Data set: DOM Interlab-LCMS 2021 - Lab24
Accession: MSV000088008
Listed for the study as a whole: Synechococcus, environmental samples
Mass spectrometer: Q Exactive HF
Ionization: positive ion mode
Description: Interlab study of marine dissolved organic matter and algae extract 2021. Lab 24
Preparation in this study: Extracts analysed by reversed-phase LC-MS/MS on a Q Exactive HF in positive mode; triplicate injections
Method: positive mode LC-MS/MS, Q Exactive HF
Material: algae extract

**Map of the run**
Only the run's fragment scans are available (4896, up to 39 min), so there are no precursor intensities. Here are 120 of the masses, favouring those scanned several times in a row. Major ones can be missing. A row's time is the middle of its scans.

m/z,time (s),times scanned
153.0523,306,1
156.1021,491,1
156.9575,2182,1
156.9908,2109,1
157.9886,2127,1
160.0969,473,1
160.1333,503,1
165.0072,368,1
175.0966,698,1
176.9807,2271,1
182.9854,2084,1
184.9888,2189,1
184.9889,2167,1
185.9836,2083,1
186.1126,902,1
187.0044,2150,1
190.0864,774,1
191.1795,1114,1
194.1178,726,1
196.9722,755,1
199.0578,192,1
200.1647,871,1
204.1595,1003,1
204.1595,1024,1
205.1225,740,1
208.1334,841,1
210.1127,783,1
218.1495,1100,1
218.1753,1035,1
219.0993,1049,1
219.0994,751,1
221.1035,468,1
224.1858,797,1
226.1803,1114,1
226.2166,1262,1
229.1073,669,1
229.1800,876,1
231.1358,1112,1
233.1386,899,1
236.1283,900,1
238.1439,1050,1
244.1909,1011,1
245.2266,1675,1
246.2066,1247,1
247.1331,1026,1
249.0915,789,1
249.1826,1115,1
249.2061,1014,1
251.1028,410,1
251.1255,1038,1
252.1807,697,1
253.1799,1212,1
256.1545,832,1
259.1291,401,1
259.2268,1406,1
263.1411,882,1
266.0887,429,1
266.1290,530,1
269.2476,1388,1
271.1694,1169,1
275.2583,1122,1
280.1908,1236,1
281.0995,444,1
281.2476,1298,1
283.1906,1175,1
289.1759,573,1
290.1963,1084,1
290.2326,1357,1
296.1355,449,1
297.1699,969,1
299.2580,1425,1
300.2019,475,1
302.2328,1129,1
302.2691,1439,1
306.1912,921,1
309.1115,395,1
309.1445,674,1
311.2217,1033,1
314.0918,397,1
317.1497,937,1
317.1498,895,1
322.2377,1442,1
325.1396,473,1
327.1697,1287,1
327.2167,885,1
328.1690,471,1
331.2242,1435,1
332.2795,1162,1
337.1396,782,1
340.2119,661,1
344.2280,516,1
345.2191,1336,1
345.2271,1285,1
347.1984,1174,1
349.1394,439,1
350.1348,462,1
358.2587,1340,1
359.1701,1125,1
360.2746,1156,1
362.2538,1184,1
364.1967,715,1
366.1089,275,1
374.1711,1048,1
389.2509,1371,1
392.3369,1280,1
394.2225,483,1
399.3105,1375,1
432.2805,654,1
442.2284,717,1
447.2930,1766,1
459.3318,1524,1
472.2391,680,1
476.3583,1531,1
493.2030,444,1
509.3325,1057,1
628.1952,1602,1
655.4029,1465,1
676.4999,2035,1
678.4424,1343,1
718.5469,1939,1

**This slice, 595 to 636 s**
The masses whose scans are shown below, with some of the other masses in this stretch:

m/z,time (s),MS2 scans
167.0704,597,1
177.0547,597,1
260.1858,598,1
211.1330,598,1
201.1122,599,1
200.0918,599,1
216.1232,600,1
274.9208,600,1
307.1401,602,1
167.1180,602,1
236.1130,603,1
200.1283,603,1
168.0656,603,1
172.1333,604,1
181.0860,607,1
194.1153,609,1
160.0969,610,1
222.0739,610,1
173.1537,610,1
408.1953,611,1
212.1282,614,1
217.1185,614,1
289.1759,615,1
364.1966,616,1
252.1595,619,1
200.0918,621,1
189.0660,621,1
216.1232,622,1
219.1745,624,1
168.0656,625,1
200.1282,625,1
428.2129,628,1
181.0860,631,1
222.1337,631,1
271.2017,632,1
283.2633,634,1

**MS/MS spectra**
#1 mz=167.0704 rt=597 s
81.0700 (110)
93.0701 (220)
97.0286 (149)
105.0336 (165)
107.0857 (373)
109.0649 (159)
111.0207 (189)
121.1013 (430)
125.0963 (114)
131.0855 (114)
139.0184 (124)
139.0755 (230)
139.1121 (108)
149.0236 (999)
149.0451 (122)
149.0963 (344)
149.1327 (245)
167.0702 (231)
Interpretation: Likely formula C9H10O3 ([M+H]+, ion C9H11O3+).

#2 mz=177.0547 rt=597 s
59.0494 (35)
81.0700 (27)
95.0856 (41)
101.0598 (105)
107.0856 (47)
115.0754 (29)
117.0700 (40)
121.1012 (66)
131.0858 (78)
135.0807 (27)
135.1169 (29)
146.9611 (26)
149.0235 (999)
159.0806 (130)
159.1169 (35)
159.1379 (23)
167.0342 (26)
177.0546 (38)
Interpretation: Composition C10H9O3+; not identified further.
Peaks:
149.0235 C8H5O3+ loss of C2H4
177.0546 precursor

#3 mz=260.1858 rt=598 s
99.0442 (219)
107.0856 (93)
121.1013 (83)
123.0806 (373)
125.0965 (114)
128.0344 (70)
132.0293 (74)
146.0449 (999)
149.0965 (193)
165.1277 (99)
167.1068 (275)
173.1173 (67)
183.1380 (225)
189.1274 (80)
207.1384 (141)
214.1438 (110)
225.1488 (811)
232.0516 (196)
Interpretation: Best ion formula, uncertain: C13H26NO4+.
Peaks:
99.0442 C5H7O2+
107.0856 C8H11+
123.0806 C8H11O+
125.0965 C8H13O+
149.0965 C10H13O+
165.1277 C11H17O+
167.1068 C10H15O2+
173.1173 C9H17O3+ loss of C4H9NO
183.1380 C11H19O2+ loss of C2H7NO2
189.1274 C13H17O+
207.1384 C13H19O2+ loss of 2 H2O + NH3
214.1438 C11H20NO3+ loss of C2H6O
225.1488 C13H21O3+ loss of H2O + NH3

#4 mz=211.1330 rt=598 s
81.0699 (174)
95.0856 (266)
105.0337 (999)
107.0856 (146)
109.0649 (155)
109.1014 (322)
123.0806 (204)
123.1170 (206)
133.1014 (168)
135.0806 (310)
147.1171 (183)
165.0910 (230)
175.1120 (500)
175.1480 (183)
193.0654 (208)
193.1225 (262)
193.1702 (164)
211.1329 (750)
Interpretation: Composition C12H19O3+; not identified further.
Peaks:
81.0699 C6H9+
95.0856 C7H11+
105.0337 C7H5O+
107.0856 C8H11+
109.0649 C7H9O+
109.1014 C8H13+
123.0806 C8H11O+ loss of C4H8O2
123.1170 C9H15+ loss of C3H4O3
133.1014 C10H13+ loss of C2H6O3
135.0806 C9H11O+ loss of C3H8O2
147.1171 C11H15+ loss of CH2O2 + H2O
165.0910 C10H13O2+ loss of C2H6O
175.1120 C12H15O+ loss of 2 H2O
193.1225 C12H17O2+ loss of H2O
211.1329 precursor

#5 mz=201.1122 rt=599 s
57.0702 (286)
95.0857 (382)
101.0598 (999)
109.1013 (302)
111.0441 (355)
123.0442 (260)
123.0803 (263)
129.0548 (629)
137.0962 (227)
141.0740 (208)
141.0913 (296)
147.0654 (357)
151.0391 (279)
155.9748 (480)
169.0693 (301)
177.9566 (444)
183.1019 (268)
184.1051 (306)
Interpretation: Possibly a dimer of the ion at 101.0598. Precursor loses H2O to 183.1019, C2H4O2 to 141.0913, CH2O2 + H2O to 137.0962. Low-mass fragments fit 147.0654 C6H11O4+, 141.0913 C8H13O2+, 137.0962 C9H13O+, 129.0548 C6H9O3+, 123.0803 C8H11O+, 111.0441 C6H7O2+, 109.1013 C8H13+, 101.0598 C5H9O2+, 95.0857 C7H11+, 57.0702 C4H9+.

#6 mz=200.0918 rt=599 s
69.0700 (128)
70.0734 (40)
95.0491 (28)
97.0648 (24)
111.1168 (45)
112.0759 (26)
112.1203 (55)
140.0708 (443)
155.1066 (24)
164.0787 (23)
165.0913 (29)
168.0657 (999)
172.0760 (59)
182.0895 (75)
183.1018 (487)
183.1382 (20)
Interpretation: Likely formula C9H13NO4 ([M+H]+, ion C9H14NO4+).
Peaks:
69.0700 C5H9+
140.0708 C7H10NO2+ loss of C2H4O2
168.0657 C8H10NO3+ loss of CH4O

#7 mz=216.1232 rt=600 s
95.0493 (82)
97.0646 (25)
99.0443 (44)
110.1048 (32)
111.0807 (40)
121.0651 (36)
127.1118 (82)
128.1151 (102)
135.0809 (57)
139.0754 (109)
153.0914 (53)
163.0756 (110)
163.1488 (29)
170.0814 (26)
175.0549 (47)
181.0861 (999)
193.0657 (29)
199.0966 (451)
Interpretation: Composition C10H18NO4+; not identified further.
Peaks:
95.0493 C6H7O+
99.0443 C5H7O2+
127.1118 C8H15O+ loss of C2H3NO3
135.0809 C9H11O+
139.0754 C8H11O2+ loss of C2H7NO2
153.0914 C9H13O2+ loss of CH5NO2
163.0756 C10H11O2+ loss of 2 H2O + NH3
181.0861 C10H13O3+ loss of H2O + NH3
199.0966 C10H15O4+ loss of NH3

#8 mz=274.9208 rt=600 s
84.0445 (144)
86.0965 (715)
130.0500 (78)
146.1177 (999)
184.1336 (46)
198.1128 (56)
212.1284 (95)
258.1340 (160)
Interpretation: No confident match or formula.

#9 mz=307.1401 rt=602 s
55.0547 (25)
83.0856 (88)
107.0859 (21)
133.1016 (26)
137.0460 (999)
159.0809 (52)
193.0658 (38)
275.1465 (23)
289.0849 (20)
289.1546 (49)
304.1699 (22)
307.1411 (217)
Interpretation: Formula candidates: C14H19N4O4+ 0.63. The first would be C14H18N4O4 as [M+H]+. If C14H19N4O4+: fragment formulas: 159.0809 C11H11O+, 137.0460 C5H5N4O+, 83.0856 C6H11+.

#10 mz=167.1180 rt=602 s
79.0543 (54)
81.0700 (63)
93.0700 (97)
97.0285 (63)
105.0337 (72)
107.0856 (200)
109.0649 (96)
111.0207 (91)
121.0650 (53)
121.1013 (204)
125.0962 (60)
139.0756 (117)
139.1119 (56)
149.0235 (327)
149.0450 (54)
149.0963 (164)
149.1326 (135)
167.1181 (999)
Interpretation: Best ion formula, uncertain: C9H15N2O+.

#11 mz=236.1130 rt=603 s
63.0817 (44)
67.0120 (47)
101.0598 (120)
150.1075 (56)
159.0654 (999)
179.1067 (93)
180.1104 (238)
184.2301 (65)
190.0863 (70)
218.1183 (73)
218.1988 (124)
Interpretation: Tentatively triacetin, CC(=O)OCC(COC(C)=O)OC(C)=O (C9H14O6, [M+NH4]+). The call may need more than this one scan.
Possible structures for C9H14O6 [M+NH4]+ (probability):
triacetin, CC(=O)OCC(COC(C)=O)OC(C)=O 0.54
1,1-diacetyloxypropan-2-yl acetate, CC(=O)OC(C)C(OC(C)=O)OC(C)=O 0.06
not listed 0.40
Peaks:
101.0598 C5H9O2+
159.0654 C7H11O4+ loss of C2H7NO2

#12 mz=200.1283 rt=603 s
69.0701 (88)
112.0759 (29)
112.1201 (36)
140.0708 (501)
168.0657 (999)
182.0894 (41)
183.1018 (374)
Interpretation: Composition C10H18NO3+; not identified further. Some main peaks are unassigned, so the spectrum may be mixed.

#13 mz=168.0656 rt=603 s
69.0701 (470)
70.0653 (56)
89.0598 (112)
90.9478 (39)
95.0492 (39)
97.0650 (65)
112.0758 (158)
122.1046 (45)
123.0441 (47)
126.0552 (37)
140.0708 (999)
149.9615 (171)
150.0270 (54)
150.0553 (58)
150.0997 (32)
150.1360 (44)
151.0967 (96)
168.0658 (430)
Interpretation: Composition C8H10NO3+; not identified further.
Peaks:
69.0701 C5H9+ loss of C3HNO3
70.0653 C4H8N+ loss of C4H2O3
97.0650 C6H9O+ loss of C2HNO2
112.0758 C6H10NO+ loss of C2O2
123.0441 C7H7O2+ loss of CH3NO
140.0708 C7H10NO2+ loss of CO
150.0553 C8H8NO2+ loss of H2O
168.0658 precursor

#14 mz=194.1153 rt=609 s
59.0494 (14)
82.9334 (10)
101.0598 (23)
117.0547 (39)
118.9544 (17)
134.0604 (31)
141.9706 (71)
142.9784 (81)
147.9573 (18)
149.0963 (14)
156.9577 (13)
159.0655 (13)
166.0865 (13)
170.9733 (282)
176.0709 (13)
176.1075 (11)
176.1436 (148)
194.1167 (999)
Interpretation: Composition C9H17NNaO2+; not identified further. Another ion of the same compound would help confirm this.

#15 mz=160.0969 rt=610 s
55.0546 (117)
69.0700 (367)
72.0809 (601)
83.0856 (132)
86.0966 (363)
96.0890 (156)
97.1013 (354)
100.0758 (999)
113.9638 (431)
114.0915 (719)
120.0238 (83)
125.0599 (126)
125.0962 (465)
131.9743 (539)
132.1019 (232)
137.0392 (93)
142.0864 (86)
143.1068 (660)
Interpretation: Likely formula C7H13NO3 ([M+H]+, ion C7H14NO3+).
Peaks:
55.0546 C4H7+
69.0700 C5H9+ loss of C2H5NO3
72.0809 C4H10N+ loss of C3H4O3
83.0856 C6H11+ loss of CH3NO3
86.0966 C5H12N+ loss of C2H2O3
100.0758 C5H10NO+ loss of C2H4O2
114.0915 C6H12NO+ loss of CH2O2
125.0599 C7H9O2+ loss of H2O + NH3
132.1019 C6H14NO2+ loss of CO
142.0864 C7H12NO2+ loss of H2O

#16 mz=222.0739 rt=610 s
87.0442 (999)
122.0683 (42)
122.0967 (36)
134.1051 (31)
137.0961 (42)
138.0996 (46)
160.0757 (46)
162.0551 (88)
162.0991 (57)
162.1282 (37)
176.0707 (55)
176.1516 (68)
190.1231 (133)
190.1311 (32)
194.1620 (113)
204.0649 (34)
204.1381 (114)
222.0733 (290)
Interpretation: Likely formula C9H13NO4 ([M+Na]+, ion C9H13NNaO4+). Another ion of the same compound would help confirm this.
Peaks:
87.0442 C4H7O2+
162.0551 C9H8NO2+
222.0733 precursor

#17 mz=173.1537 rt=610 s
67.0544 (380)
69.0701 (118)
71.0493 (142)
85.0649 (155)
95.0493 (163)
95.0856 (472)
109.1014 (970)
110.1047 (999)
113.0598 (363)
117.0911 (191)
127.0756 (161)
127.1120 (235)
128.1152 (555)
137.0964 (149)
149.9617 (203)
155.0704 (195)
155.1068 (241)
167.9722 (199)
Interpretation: Likely formula C10H20O2 ([M+H]+, ion C10H21O2+).

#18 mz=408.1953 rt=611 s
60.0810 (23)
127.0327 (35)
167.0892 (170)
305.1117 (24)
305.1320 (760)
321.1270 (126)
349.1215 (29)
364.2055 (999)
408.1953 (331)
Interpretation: Best ion formula, uncertain: C20H30N3O4S+.
Peaks:
167.0892 C10H15S+
305.1320 C16H21N2O2S+
321.1270 C16H21N2O3S+ loss of C4H9NO
364.2055 C19H30N3O2S+ loss of CO2
408.1953 precursor

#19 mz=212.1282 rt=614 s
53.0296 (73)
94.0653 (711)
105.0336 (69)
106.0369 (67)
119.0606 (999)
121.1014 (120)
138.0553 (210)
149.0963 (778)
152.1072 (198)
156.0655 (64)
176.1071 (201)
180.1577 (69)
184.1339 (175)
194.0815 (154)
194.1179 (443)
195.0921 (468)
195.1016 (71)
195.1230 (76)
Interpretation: Precursor loses H2O to 194.1179, CO to 184.1339, 2 H2O to 176.1071, C2H4O2 to 152.1072. Low-mass fragments fit 156.0655 C7H10NO3+, 152.1072 C9H14NO+, 149.0963 C10H13O+, 138.0553 C7H8NO2+, 94.0653 C6H8N+.

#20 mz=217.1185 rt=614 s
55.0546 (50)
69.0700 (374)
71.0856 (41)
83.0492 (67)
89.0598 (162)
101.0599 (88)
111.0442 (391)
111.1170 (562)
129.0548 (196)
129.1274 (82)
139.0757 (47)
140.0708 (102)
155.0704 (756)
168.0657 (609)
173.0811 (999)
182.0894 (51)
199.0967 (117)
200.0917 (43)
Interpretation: Elutes with scan 16, and the two masses fit one molecule, C9H13NO4, as [M+Na]+ there and [M+NH4]+ here. So this ion is probably C9H17N2O4+.
Peaks:
55.0546 C4H7+
69.0700 C5H9+
71.0856 C5H11+
83.0492 C5H7O+
89.0598 C4H9O2+
101.0599 C5H9O2+
111.0442 C6H7O2+
111.1170 C8H15+
129.0548 C6H9O3+ loss of C3H8N2O
129.1274 C8H17O+ loss of CN2O3
139.0757 C8H11O2+ loss of CH6N2O2
140.0708 C7H10NO2+ loss of C2H7NO2
155.0704 C8H11O3+ loss of CH6N2O
168.0657 C8H10NO3+
173.0811 C8H13O4+ loss of CH4N2
200.0917 C9H14NO4+ loss of NH3

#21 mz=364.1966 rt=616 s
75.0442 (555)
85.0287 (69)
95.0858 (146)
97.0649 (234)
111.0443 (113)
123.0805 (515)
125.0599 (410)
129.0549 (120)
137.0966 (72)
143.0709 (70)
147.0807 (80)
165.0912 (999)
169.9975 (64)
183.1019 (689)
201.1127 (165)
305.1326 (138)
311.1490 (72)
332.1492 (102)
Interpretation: Likely formula C16H26O8 ([M+NH4]+, ion C16H30NO8+).
Peaks:
75.0442 C3H7O2+
85.0287 C4H5O2+
95.0858 C7H11+
97.0649 C6H9O+
111.0443 C6H7O2+
123.0805 C8H11O+
125.0599 C7H9O2+
129.0549 C6H9O3+
137.0966 C9H13O+
143.0709 C7H11O3+
147.0807 C10H11O+
165.0912 C10H13O2+
183.1019 C10H15O3+
201.1127 C10H17O4+
311.1490 C16H23O6+ loss of 2 H2O + NH3

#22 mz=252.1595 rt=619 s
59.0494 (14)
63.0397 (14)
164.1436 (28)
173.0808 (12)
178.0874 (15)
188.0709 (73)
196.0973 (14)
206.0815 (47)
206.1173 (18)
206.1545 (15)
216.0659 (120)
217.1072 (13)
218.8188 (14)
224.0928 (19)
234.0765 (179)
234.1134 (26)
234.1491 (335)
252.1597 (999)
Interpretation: Likely formula C14H21NO3 ([M+H]+, ion C14H22NO3+).

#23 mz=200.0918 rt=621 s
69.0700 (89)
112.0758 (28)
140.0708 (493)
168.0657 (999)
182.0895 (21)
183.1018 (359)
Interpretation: Composition C9H14NO4+; not identified further.
Peaks:
69.0700 C5H9+
140.0708 C7H10NO2+ loss of C2H4O2
168.0657 C8H10NO3+ loss of CH4O

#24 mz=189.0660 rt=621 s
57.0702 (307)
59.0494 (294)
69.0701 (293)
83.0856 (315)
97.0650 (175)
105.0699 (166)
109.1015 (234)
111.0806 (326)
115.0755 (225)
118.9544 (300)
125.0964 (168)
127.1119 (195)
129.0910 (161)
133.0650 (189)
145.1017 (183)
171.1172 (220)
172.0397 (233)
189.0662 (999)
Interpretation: Precursor loses NH3 to 172.0397. Low-mass fragments fit 129.0910 C7H13O2+, 125.0964 C8H13O+, 115.0755 C6H11O2+, 111.0806 C7H11O+, 109.1015 C8H13+, 105.0699 C8H9+, 97.0650 C6H9O+, 83.0856 C6H11+, 69.0701 C5H9+, 59.0494 C3H7O+, 57.0702 C4H9+.

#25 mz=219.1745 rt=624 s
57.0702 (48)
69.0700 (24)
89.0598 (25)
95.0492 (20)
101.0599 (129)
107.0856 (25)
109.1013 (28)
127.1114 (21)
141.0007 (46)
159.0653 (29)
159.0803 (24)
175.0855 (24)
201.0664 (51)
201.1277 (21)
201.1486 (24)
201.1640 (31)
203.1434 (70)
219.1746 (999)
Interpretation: Best ion formula, uncertain: C15H23O+.

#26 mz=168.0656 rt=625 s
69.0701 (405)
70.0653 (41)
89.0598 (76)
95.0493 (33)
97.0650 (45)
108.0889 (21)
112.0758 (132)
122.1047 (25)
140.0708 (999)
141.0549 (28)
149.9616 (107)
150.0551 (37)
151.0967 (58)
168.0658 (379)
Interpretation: Composition C8H10NO3+; not identified further.
Peaks:
69.0701 C5H9+ loss of C3HNO3
70.0653 C4H8N+ loss of C4H2O3
97.0650 C6H9O+ loss of C2HNO2
112.0758 C6H10NO+ loss of C2O2
140.0708 C7H10NO2+ loss of CO
168.0658 precursor

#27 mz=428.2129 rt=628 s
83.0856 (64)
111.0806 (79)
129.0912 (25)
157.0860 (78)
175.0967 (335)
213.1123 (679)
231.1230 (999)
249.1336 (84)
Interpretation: Likely formula C17H30O11 ([M+NH4]+, ion C17H34NO11+). Likely class: Saccharolipids.
Peaks:
83.0856 C6H11+
111.0806 C7H11O+
157.0860 C8H13O3+
175.0967 C8H15O4+
213.1123 C11H17O4+
231.1230 C11H19O5+
249.1336 C11H21O6+

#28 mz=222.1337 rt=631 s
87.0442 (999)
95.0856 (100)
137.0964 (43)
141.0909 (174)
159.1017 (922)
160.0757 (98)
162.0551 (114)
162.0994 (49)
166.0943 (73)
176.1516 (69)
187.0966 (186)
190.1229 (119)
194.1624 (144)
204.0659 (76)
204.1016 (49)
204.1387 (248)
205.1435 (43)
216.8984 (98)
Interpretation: Likely formula C9H16O5 ([M+NH4]+, ion C9H20NO5+).
Peaks:
87.0442 C4H7O2+
95.0856 C7H11+
141.0909 C8H13O2+
159.1017 C8H15O3+ loss of CH5NO2
187.0966 C9H15O4+ loss of H2O + NH3

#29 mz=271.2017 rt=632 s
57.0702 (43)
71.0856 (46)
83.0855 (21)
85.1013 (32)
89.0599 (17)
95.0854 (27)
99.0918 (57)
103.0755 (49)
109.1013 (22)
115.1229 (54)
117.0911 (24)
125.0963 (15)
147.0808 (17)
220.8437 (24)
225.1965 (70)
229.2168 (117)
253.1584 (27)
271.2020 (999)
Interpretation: Best ion formula, uncertain: C14H27N2O3+. The call may need more than this one scan.
Possible structures for C14H26N2O3 [M+H]+ (probability):
CC1(C)CC(N(C=O)CCCC(=O)O)CC(C)(C)N1 (in silico) 0.11
CC1(C)CC(NC(=O)CCCC(=O)O)CC(C)(C)N1 0.04
not listed 0.85
Peaks:
57.0702 C4H9+
71.0856 C5H11+
83.0855 C6H11+
85.1013 C6H13+
95.0854 C7H11+
99.0918 C5H11N2+
103.0755 C5H11O2+
109.1013 C8H13+
115.1229 C6H15N2+
117.0911 C6H13O2+
125.0963 C8H13O+
147.0808 C10H11O+
225.1965 C13H25N2O+ loss of CH2O2
271.2020 precursor

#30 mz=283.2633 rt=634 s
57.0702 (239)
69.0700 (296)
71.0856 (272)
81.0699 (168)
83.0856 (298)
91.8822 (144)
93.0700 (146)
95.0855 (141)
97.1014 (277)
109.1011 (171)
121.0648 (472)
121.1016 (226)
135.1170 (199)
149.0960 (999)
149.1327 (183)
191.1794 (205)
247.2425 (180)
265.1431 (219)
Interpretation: Likely formula C18H34O2 ([M+H]+, ion C18H35O2+).
Peaks:
57.0702 C4H9+
69.0700 C5H9+
71.0856 C5H11+
81.0699 C6H9+
83.0856 C6H11+
93.0700 C7H9+
95.0855 C7H11+
97.1014 C7H13+
109.1011 C8H13+
135.1170 C10H15+
149.1327 C11H17+
247.2425 C18H31+ loss of 2 H2O

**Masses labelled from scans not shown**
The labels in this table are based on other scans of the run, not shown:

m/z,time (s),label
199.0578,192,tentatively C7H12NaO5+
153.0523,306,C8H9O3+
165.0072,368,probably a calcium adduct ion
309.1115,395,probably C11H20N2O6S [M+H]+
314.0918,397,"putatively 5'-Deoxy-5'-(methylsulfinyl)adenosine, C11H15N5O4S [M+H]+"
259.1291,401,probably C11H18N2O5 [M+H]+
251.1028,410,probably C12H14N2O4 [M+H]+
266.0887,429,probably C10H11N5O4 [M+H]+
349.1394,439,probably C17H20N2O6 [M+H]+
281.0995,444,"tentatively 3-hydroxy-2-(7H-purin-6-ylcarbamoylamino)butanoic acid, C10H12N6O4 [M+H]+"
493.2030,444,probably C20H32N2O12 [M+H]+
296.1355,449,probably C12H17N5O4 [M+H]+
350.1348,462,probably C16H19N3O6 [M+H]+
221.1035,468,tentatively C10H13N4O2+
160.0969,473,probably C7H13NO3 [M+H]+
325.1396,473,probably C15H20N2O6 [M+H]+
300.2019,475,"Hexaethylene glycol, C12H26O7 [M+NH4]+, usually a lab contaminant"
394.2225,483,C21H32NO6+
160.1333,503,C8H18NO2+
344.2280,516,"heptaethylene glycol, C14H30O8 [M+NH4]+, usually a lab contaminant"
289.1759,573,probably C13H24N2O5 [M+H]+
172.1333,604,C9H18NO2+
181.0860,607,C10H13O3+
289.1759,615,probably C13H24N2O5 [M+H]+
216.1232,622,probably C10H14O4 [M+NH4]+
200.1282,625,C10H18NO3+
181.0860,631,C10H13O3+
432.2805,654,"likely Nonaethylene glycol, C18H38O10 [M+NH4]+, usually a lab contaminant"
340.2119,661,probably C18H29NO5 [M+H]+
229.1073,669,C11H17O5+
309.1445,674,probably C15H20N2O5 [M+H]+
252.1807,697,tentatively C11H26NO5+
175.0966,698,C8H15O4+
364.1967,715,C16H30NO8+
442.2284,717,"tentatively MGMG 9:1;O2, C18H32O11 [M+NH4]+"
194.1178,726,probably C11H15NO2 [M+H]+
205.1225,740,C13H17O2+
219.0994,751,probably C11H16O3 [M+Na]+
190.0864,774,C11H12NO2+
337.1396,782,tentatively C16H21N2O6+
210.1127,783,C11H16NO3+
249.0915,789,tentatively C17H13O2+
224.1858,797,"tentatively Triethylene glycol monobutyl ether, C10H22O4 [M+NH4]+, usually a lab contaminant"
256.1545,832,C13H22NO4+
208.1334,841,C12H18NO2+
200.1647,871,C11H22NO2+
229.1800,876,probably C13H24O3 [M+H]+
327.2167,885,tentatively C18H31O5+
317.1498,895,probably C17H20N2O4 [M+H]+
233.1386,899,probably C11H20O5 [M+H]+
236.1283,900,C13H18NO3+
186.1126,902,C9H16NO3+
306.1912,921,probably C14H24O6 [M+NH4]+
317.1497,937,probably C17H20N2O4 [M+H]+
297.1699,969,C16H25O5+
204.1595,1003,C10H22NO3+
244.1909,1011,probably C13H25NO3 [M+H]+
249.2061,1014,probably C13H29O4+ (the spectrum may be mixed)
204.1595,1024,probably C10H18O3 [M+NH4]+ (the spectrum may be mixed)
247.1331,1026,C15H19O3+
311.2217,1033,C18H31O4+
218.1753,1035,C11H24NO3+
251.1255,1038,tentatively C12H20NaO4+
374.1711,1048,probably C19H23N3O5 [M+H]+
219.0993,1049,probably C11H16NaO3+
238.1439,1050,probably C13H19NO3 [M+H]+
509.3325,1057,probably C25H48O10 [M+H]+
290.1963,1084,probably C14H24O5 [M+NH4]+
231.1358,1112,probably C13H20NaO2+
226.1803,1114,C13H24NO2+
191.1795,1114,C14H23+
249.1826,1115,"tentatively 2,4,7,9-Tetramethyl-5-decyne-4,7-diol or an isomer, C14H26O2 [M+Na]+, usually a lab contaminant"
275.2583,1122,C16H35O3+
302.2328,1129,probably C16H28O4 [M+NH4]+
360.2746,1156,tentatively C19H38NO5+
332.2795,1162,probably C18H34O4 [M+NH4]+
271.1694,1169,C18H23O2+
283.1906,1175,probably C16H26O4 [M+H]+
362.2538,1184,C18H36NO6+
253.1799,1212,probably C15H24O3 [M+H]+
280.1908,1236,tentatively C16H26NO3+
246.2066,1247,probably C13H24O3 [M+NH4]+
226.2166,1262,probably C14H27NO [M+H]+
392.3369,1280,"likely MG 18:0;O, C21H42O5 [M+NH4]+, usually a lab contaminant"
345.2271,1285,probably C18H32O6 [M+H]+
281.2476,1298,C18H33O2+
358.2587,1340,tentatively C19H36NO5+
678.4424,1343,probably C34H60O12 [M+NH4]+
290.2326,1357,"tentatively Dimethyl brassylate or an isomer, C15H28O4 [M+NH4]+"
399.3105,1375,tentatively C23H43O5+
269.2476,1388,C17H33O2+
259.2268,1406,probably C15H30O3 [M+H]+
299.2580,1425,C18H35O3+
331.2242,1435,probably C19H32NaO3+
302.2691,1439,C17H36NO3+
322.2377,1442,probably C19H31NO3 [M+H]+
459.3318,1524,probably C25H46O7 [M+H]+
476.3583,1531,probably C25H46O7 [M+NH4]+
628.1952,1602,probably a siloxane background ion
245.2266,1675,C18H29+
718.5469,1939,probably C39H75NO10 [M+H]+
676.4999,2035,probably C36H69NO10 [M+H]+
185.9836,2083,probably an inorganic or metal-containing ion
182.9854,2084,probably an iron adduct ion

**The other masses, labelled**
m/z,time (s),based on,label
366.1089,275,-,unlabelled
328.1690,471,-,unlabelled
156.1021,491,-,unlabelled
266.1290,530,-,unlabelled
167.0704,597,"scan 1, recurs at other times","probably C9H10O3 [M+H]+ (perhaps background, or a peak's tail)"
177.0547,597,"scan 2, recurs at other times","C10H9O3+ (perhaps background, or a peak's tail)"
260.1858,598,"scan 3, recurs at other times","tentatively C13H26NO4+ (perhaps background, or a peak's tail)"
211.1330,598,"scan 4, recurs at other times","C12H19O3+ (perhaps background, or a peak's tail)"
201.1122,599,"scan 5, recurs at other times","unlabelled (perhaps background, or a peak's tail)"
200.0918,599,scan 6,probably C9H13NO4 [M+H]+
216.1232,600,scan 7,C10H18NO4+
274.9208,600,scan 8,unlabelled
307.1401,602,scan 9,unlabelled
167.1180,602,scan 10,tentatively C9H15N2O+
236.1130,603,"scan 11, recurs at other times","tentatively triacetin, C9H14O6 [M+NH4]+ (perhaps background, or a peak's tail)"
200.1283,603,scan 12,probably C10H18NO3+ (the spectrum may be mixed)
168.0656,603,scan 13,C8H10NO3+
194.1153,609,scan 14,probably C9H17NNaO2+
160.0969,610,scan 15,probably C7H13NO3 [M+H]+
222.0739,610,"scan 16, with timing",probably [M+Na]+ of the molecule that gives 217.1185 (C9H13NO4)
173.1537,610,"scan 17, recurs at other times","probably C10H20O2 [M+H]+ (perhaps background, or a peak's tail)"
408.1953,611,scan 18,tentatively C20H30N3O4S+
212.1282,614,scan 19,unlabelled
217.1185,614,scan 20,probably C9H13NO4 [M+NH4]+
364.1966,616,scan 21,probably C16H26O8 [M+NH4]+
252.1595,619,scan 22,probably C14H21NO3 [M+H]+
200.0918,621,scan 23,C9H14NO4+
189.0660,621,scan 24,unlabelled
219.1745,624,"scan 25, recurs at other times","tentatively C15H23O+ (perhaps background, or a peak's tail)"
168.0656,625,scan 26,C8H10NO3+
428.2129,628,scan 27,probably C17H30O11 [M+NH4]+
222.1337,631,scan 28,probably C9H16O5 [M+NH4]+
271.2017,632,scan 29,tentatively C14H27N2O3+
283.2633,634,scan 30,probably C18H34O2 [M+H]+
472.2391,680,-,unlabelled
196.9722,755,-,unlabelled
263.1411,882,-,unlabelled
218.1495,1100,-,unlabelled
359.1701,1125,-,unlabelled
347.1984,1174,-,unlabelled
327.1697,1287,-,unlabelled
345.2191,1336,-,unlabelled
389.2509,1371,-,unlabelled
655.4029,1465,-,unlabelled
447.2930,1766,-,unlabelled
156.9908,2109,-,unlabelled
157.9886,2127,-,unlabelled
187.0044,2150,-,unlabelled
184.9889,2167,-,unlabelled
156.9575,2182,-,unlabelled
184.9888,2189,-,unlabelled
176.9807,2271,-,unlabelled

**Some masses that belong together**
- At 614 s, 2 masses probably come from one molecule, C9H13NO4: 217.1185 [M+NH4]+ and 222.0739 [M+Na]+.